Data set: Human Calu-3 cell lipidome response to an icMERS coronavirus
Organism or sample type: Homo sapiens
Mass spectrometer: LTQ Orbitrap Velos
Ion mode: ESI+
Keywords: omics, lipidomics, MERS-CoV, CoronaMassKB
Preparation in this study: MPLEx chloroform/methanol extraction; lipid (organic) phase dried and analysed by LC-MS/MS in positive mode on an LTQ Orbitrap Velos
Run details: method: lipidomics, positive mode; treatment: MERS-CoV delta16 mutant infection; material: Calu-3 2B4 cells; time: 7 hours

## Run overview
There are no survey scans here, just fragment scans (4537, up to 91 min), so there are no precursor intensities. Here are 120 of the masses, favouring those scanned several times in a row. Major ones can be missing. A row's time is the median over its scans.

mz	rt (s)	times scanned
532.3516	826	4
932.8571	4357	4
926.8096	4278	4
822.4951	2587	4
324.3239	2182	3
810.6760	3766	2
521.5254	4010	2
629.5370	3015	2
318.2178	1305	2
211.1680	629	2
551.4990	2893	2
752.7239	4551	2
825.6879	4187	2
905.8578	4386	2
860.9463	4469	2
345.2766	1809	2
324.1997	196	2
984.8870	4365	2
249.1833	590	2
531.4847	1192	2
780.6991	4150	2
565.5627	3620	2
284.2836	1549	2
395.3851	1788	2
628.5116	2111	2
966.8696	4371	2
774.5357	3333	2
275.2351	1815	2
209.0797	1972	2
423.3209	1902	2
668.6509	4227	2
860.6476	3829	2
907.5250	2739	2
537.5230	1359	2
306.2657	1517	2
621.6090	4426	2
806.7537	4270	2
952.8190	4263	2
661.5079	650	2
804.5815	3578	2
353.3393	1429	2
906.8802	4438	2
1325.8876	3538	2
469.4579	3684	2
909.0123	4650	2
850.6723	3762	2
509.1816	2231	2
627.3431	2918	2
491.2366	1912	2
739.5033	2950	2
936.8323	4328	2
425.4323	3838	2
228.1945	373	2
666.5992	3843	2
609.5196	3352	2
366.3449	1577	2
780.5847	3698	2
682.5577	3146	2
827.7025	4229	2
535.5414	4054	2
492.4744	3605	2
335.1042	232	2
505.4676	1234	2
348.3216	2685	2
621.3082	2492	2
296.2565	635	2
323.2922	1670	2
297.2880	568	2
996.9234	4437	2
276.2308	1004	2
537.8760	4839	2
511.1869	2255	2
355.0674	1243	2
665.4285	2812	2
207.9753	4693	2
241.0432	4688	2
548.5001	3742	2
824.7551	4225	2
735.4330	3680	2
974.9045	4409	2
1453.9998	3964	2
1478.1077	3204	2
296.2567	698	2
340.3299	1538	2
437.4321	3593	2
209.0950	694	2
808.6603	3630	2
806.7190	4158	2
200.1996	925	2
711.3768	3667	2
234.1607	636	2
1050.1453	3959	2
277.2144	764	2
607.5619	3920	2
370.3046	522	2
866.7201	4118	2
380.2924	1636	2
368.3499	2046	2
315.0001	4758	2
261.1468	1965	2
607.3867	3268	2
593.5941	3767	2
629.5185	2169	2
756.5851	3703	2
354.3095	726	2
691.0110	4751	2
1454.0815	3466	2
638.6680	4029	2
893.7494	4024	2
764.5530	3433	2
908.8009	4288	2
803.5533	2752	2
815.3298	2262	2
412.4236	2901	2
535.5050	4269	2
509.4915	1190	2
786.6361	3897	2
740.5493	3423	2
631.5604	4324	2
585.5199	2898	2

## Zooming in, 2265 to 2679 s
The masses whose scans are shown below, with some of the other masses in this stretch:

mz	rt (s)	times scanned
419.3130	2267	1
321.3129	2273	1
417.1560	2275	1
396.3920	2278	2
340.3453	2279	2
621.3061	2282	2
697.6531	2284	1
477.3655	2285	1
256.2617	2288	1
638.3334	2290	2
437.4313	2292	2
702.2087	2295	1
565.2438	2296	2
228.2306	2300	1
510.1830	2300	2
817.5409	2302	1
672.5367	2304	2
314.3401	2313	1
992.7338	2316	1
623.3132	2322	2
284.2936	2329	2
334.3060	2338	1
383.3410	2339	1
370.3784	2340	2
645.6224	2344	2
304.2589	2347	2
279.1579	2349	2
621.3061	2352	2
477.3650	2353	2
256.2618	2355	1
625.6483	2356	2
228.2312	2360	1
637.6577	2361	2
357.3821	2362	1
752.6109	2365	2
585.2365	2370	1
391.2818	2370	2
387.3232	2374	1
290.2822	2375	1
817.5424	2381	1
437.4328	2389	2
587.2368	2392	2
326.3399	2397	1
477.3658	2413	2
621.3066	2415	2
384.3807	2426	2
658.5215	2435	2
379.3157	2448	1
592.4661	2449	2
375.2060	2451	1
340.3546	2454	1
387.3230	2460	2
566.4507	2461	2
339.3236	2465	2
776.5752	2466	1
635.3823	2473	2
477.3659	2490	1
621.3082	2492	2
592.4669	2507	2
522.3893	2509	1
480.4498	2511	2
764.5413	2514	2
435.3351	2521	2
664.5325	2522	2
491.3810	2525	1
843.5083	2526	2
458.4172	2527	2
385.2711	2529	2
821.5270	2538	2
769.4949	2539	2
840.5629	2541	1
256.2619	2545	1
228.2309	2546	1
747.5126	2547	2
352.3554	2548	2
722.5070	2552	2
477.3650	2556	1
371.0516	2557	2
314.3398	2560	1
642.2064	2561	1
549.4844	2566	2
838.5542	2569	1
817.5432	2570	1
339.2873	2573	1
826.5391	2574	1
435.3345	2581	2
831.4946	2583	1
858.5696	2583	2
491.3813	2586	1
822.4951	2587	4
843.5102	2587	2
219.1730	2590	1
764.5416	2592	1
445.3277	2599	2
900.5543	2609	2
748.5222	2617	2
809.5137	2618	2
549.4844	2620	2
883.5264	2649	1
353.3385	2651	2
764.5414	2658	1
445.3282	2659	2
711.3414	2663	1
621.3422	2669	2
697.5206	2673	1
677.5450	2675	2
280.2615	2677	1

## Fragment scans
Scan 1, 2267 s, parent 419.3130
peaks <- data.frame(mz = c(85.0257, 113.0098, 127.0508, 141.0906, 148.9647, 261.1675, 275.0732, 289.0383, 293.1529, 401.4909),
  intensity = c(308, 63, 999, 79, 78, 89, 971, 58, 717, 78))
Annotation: The ion is C26H43O4+. This scan alone may not settle the call. Much of the strong signal is not assigned to this ion.

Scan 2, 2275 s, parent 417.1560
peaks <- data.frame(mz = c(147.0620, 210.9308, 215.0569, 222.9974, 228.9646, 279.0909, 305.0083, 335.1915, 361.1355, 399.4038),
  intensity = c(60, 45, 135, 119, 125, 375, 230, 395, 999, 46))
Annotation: Best ion formula, uncertain: C19H31O6P2+. This scan alone may not settle the call.

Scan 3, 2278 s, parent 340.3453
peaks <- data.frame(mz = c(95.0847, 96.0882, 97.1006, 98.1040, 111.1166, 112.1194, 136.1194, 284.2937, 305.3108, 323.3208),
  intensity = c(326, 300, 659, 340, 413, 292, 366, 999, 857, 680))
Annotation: Precursor loses NH3 to 323.3208, H2O + NH3 to 305.3108. Fragments with one fitting formula: 111.1166 C8H15+, 97.1006 C7H13+, 95.0847 C7H11+.

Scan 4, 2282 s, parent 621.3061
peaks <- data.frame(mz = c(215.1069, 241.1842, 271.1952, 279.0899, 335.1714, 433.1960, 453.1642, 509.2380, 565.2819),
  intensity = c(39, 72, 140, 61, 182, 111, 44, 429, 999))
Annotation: C33H51O7P2+; most likely C33H50O7P2 as [M+H]+. No structure assigned. (p = 0.89). Class: Benzene and substituted derivatives. This scan alone may not settle the call.
Candidates for C33H50O7P2 [M+H]+, with the chance of each:
  CC(C)(C)c1ccc(OP2OCC3(CO2)COP(=O)(Oc2ccc(C(C)(C)C)cc2C(C)(C)C)OC3)c(C(C)(C)C)c1 0.29
  CC(C)(C)c1ccc(OP2(=O)OCC3(CO2)COP(=O)(c2ccc(C(C)(C)C)cc2C(C)(C)C)OC3)c(C(C)(C)C)c1 (in silico) 0.03
  none of these 0.68
Assigned peaks:
  565.2819 C30H47O6P2+ loss of C3H4O
  279.0899 C11H21O4P2+

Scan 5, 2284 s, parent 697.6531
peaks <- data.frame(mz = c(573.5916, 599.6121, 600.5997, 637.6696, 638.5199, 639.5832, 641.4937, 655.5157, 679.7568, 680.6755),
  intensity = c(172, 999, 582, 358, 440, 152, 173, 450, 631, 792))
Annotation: Likely inorganic or metal-containing ion. (p = 0.65)

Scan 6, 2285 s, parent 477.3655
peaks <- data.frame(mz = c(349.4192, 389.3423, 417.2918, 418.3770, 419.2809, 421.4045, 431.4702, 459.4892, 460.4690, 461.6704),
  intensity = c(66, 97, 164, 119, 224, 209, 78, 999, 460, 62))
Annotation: Best ion formula, uncertain: C28H49N2O4+. This scan alone may not settle the call.

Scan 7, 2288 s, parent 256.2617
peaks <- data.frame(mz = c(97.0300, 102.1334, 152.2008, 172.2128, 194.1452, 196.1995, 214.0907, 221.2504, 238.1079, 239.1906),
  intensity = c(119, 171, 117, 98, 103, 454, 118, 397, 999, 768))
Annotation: Best ion formula, uncertain: C16H34NO+. Much of the strong signal is not assigned to this ion.

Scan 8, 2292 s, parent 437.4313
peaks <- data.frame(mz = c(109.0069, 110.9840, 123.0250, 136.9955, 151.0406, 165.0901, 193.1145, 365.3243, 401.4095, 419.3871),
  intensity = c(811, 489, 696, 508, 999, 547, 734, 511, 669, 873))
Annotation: The ion is C29H57O2+. This scan alone may not settle the call. Much of the strong signal is not assigned to this ion.

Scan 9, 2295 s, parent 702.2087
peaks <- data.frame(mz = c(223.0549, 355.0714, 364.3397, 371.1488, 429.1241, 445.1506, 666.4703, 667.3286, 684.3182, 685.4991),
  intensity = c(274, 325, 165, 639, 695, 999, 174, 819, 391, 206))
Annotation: Likely siloxane background ion. This scan alone may not settle the call. (p = 0.93)

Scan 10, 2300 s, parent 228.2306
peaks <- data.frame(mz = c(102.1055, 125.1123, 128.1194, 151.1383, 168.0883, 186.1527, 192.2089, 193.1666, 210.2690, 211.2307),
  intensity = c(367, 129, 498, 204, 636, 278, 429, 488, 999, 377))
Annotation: Best ion formula, uncertain: C14H30NO+. Much of the strong signal is not assigned to this ion.

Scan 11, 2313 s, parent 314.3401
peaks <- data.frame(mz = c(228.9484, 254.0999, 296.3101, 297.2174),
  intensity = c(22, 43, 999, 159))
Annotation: Best ion formula, uncertain: C20H44NO+. This scan alone may not settle the call.

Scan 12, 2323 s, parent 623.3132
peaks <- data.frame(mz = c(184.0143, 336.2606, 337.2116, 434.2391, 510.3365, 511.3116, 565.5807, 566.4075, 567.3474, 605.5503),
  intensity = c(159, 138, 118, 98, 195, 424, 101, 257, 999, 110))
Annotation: Best ion formula, uncertain: C33H51O7P2+. The selected precursor is its M+2 isotope peak.

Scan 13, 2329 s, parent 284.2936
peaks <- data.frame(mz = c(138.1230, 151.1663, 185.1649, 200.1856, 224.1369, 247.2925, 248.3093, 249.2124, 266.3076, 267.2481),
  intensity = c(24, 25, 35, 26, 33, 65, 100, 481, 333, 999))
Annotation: Best ion formula, uncertain: C18H38NO+. Much of the strong signal is not assigned to this ion.

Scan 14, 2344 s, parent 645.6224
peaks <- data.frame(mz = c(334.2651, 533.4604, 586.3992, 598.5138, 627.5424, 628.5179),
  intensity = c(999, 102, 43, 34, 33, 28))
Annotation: The ion is C40H82N2NaO2+. This ion alone may not settle the call.

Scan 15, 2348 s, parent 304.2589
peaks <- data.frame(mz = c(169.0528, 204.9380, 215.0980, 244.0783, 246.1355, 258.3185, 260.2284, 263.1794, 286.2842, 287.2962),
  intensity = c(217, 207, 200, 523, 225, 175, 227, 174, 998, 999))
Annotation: The ion is C18H35NNaO+. This ion alone may not settle the call. Much of the strong signal is not assigned to this ion.

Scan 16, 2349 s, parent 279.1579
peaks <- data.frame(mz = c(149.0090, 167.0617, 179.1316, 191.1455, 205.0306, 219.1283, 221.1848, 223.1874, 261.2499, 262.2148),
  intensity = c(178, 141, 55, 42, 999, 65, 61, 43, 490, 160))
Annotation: The ion is C16H23O4+. This scan alone may not settle the call. Much of the strong signal is not assigned to this ion.

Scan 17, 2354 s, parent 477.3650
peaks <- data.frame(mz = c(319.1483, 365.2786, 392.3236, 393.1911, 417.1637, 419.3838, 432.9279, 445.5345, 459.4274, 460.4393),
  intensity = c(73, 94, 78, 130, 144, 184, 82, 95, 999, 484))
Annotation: Best ion formula, uncertain: C28H49N2O4+. This scan alone may not settle the call. Much of the strong signal is not assigned to this ion.

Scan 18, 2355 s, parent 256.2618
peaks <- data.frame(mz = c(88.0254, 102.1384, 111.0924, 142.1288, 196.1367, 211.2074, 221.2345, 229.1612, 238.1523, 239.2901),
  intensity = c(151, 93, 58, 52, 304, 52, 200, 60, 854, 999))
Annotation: Best ion formula, uncertain: C16H34NO+. Much of the strong signal is not assigned to this ion.

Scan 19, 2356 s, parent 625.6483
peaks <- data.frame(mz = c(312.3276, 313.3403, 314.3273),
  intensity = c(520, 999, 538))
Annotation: Best ion formula, uncertain: C40H83N2O2+. The selected precursor is its M+2 isotope peak.

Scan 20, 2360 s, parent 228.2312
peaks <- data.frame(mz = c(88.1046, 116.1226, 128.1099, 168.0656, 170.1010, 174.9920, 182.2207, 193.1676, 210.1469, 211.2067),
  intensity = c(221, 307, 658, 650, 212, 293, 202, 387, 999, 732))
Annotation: Best ion formula, uncertain: C14H30NO+. This scan alone may not settle the call. Much of the strong signal is not assigned to this ion.

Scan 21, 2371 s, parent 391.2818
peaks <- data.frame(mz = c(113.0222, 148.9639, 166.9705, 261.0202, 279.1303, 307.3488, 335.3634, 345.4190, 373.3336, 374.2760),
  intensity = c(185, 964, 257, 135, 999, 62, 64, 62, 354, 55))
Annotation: Best ion formula, uncertain: C24H39O4+. Much of the strong signal is not assigned to this ion.

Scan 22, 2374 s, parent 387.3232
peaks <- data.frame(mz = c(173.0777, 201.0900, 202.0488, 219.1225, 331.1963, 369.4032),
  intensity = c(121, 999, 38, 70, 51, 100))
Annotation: Ranked ion formulas (unconfirmed): C26H43O2+, score 0.54.

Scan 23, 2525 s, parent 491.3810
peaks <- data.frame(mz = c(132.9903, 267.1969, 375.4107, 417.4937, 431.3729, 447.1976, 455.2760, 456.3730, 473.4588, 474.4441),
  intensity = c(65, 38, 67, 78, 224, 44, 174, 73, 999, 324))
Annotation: Best ion formula, uncertain: C29H51N2O4+. This scan alone may not settle the call.

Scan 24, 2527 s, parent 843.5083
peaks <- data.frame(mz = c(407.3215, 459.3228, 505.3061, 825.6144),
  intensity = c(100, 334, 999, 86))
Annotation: Best ion formula, uncertain: C46H77NaO10P+.

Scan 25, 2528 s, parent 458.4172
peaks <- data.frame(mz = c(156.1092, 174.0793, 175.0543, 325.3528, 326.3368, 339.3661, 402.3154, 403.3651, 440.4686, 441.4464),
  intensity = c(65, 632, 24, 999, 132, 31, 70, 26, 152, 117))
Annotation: The ion is C27H56NO4+. This scan alone may not settle the call.

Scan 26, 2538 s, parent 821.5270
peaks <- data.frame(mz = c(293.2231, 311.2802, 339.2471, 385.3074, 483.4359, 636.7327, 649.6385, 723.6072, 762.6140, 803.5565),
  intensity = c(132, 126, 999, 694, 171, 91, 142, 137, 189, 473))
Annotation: Best ion formula, uncertain: C46H78O10P+.

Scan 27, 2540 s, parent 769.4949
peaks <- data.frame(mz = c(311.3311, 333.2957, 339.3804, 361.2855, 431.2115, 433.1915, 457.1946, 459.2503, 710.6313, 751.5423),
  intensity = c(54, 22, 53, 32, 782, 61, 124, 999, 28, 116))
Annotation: Best ion formula, uncertain: C40H75NaO10P+.
Assigned peaks:
  459.2503 C23H40O7P+
  457.1946 C20H35NaO8P+
  311.3311 C21H43O+

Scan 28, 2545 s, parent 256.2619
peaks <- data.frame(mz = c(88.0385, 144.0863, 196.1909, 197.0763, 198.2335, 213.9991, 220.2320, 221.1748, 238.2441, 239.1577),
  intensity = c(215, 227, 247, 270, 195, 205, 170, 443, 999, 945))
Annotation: Best ion formula, uncertain: C16H34NO+. Much of the strong signal is not assigned to this ion.

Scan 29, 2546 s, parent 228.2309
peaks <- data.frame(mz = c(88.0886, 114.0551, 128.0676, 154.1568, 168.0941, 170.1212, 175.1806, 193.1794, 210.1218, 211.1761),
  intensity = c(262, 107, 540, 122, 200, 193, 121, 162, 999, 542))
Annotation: Best ion formula, uncertain: C14H30NO+. This scan alone may not settle the call. Much of the strong signal is not assigned to this ion.

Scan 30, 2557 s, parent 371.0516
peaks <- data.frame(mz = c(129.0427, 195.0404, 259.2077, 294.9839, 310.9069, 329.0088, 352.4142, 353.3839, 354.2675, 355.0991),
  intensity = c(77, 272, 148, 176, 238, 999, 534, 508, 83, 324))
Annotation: Likely metal adduct ion. This scan alone may not settle the call. (p = 0.76)

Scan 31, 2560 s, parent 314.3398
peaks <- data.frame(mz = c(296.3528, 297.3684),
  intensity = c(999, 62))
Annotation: Best ion formula, uncertain: C20H44NO+. This scan alone may not settle the call.

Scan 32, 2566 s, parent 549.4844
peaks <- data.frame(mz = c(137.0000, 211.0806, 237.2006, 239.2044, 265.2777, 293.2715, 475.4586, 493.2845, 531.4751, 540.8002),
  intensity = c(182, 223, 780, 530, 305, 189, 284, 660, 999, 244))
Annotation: Best ion formula, uncertain: C35H65O4+.

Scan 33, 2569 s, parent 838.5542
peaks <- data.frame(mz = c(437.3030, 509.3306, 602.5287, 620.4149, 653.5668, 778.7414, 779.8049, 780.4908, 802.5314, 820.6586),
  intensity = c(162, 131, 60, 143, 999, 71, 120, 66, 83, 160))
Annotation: Best ion formula, uncertain: C46H81NO10P+. This scan alone may not settle the call. (p = 0.77).
Assigned peaks:
  653.5668 C40H77O6+
  602.5287 C42H68NO+

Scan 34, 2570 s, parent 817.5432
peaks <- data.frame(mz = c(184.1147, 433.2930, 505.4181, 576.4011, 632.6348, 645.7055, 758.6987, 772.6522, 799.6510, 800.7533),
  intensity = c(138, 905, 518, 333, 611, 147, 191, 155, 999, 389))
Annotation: Best ion formula, uncertain: C46H78N2O8P+. This scan alone may not settle the call. Much of the strong signal is not assigned to this ion.

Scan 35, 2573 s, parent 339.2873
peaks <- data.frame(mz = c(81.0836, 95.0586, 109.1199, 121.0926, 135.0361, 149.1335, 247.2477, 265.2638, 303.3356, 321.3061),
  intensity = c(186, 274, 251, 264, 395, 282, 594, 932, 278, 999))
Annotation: The ion is C21H39O3+. This scan alone may not settle the call. Much of the strong signal is not assigned to this ion.

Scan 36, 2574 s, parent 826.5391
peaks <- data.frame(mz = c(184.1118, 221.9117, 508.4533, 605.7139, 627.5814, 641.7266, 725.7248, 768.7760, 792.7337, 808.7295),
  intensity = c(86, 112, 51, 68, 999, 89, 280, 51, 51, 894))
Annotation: Best ion formula, uncertain: C41H81NO13P+. This ion alone may not settle the call.

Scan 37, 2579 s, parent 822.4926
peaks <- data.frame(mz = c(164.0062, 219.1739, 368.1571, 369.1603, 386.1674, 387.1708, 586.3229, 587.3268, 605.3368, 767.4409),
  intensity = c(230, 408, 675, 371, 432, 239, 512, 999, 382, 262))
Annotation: Best ion formula, uncertain: C44H72NO13+. This scan alone may not settle the call. (p = 0.62).
Assigned peaks:
  767.4409 C40H65NO13+•
  605.3368 C29H51NO12+•
  587.3268 C29H49NO11+•
  586.3229 C29H48NO11+
  219.1739 C15H23O+

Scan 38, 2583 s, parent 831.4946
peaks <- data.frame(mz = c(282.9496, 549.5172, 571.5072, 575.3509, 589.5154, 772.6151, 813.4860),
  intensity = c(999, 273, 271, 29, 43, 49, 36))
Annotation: The ion is C41H77NaO13P+. This scan alone may not settle the call.

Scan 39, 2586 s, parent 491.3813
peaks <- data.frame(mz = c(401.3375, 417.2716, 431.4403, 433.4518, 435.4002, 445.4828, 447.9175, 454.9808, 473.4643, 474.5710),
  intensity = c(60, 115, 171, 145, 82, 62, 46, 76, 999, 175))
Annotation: Best ion formula, uncertain: C29H51N2O4+. This scan alone may not settle the call.

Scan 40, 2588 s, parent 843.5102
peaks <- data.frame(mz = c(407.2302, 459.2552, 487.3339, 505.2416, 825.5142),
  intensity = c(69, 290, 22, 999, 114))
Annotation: Best ion formula, uncertain: C46H77NaO10P+. This scan alone may not settle the call.

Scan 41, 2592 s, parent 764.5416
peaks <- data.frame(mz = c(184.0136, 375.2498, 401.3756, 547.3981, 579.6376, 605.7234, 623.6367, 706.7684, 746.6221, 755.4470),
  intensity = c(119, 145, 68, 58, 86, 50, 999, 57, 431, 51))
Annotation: Best ion formula, uncertain: C40H79NO10P+. This scan alone may not settle the call. Much of the strong signal is not assigned to this ion.

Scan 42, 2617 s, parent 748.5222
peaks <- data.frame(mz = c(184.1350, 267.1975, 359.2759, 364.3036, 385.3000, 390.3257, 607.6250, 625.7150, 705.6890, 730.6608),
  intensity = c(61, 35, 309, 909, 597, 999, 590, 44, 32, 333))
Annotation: Best ion formula, uncertain: C43H75NO7P+.

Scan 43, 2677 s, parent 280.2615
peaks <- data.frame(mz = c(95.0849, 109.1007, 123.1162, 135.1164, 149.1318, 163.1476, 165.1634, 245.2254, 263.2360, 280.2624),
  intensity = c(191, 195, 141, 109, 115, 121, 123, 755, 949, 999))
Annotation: Tentatively the lipid FA 18:2 amide (C18H33NO, [M+H]+). (p = 0.70).
Assigned peaks:
  280.2624 C18H34NO+ (precursor)
  263.2360 C18H31O+ loss of NH3
  245.2254 C18H29+ loss of H2O + NH3
  165.1634 C12H21+
  163.1476 C12H19+
  149.1318 C11H17+
  135.1164 C10H15+
  123.1162 C9H15+
  109.1007 C8H13+
  95.0849 C7H11+

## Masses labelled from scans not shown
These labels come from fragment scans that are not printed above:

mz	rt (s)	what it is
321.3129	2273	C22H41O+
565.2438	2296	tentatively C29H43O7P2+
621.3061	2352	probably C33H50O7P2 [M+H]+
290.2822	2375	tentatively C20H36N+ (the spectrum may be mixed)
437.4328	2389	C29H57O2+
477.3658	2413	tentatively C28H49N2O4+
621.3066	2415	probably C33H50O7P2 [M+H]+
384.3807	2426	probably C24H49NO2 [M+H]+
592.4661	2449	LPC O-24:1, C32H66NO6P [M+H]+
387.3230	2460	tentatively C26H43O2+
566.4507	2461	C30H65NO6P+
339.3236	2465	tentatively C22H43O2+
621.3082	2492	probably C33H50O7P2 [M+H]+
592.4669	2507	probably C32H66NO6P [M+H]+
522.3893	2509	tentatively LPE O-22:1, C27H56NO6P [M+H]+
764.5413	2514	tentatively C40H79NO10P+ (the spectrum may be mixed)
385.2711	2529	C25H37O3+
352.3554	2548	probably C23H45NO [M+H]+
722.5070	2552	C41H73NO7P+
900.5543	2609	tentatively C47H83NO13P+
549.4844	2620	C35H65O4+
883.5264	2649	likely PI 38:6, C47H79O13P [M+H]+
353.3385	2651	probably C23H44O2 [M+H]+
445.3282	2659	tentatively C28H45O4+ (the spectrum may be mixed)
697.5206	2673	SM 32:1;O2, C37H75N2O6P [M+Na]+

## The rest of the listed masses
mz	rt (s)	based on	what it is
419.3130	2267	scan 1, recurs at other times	probably C26H43O4+ (the spectrum may be mixed) (perhaps background, or a peak's tail)
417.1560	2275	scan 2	tentatively C19H31O6P2+
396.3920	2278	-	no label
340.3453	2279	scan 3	no label
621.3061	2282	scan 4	probably C33H50O7P2 [M+H]+
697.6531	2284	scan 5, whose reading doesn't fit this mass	no label
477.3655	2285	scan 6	tentatively C28H49N2O4+
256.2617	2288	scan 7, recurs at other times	tentatively C16H34NO+ (the spectrum may be mixed) (perhaps background, or a peak's tail)
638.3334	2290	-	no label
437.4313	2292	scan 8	probably C29H57O2+ (the spectrum may be mixed)
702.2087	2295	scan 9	probably a siloxane background ion
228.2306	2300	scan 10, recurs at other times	tentatively C14H30NO+ (the spectrum may be mixed) (perhaps background, or a peak's tail)
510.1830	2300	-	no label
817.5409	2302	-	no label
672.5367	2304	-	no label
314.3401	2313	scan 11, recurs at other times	tentatively C20H44NO+ (perhaps background, or a peak's tail)
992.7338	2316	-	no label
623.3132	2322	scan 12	perhaps an isotope peak of C33H51O7P2+
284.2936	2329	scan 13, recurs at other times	tentatively C18H38NO+ (the spectrum may be mixed) (perhaps background, or a peak's tail)
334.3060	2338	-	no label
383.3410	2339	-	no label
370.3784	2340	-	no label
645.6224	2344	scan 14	probably C40H82N2NaO2+
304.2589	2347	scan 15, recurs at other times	probably C18H35NNaO+ (the spectrum may be mixed) (perhaps background, or a peak's tail)
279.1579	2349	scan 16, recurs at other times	probably C16H23O4+ (the spectrum may be mixed) (perhaps background, or a peak's tail)
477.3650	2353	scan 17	tentatively C28H49N2O4+ (the spectrum may be mixed)
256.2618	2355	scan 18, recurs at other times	tentatively C16H34NO+ (the spectrum may be mixed) (perhaps background, or a peak's tail)
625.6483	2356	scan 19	perhaps an isotope peak of C40H83N2O2+
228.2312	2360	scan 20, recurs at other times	tentatively C14H30NO+ (the spectrum may be mixed) (perhaps background, or a peak's tail)
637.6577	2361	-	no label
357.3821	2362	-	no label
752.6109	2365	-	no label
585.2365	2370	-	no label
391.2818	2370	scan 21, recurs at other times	tentatively C24H39O4+ (the spectrum may be mixed) (perhaps background, or a peak's tail)
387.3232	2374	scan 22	no label
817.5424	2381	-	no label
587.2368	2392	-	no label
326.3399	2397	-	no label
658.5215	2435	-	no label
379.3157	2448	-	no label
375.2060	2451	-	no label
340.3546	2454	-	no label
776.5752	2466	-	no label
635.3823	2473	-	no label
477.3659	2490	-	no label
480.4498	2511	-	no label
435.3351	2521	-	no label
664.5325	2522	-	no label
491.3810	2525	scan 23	tentatively C29H51N2O4+
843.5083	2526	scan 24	tentatively C46H77NaO10P+
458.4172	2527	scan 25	probably C27H56NO4+
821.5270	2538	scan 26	tentatively C46H78O10P+
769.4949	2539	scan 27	tentatively C40H75NaO10P+
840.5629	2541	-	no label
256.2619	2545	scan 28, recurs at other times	tentatively C16H34NO+ (the spectrum may be mixed) (perhaps background, or a peak's tail)
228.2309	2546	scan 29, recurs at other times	tentatively C14H30NO+ (the spectrum may be mixed) (perhaps background, or a peak's tail)
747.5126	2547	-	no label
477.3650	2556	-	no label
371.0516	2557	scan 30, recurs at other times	probably a metal adduct ion (perhaps background, or a peak's tail)
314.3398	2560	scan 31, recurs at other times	tentatively C20H44NO+ (perhaps background, or a peak's tail)
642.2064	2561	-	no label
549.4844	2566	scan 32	tentatively C35H65O4+
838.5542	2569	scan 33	tentatively C46H81NO10P+
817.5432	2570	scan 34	tentatively C46H78N2O8P+ (the spectrum may be mixed)
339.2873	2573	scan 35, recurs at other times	probably C21H39O3+ (the spectrum may be mixed) (perhaps background, or a peak's tail)
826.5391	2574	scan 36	tentatively C41H81NO13P+
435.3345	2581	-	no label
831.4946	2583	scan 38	probably C41H77NaO13P+
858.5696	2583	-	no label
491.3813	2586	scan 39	tentatively C29H51N2O4+
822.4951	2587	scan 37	tentatively C44H72NO13+
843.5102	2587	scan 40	tentatively C46H77NaO10P+
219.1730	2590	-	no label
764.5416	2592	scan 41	tentatively C40H79NO10P+ (the spectrum may be mixed)
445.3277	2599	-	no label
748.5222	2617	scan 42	tentatively C43H75NO7P+
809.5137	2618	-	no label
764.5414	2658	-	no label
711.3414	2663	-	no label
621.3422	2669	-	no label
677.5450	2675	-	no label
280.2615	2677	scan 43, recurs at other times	tentatively FA 18:2 amide, C18H33NO [M+H]+ (perhaps background, or a peak's tail)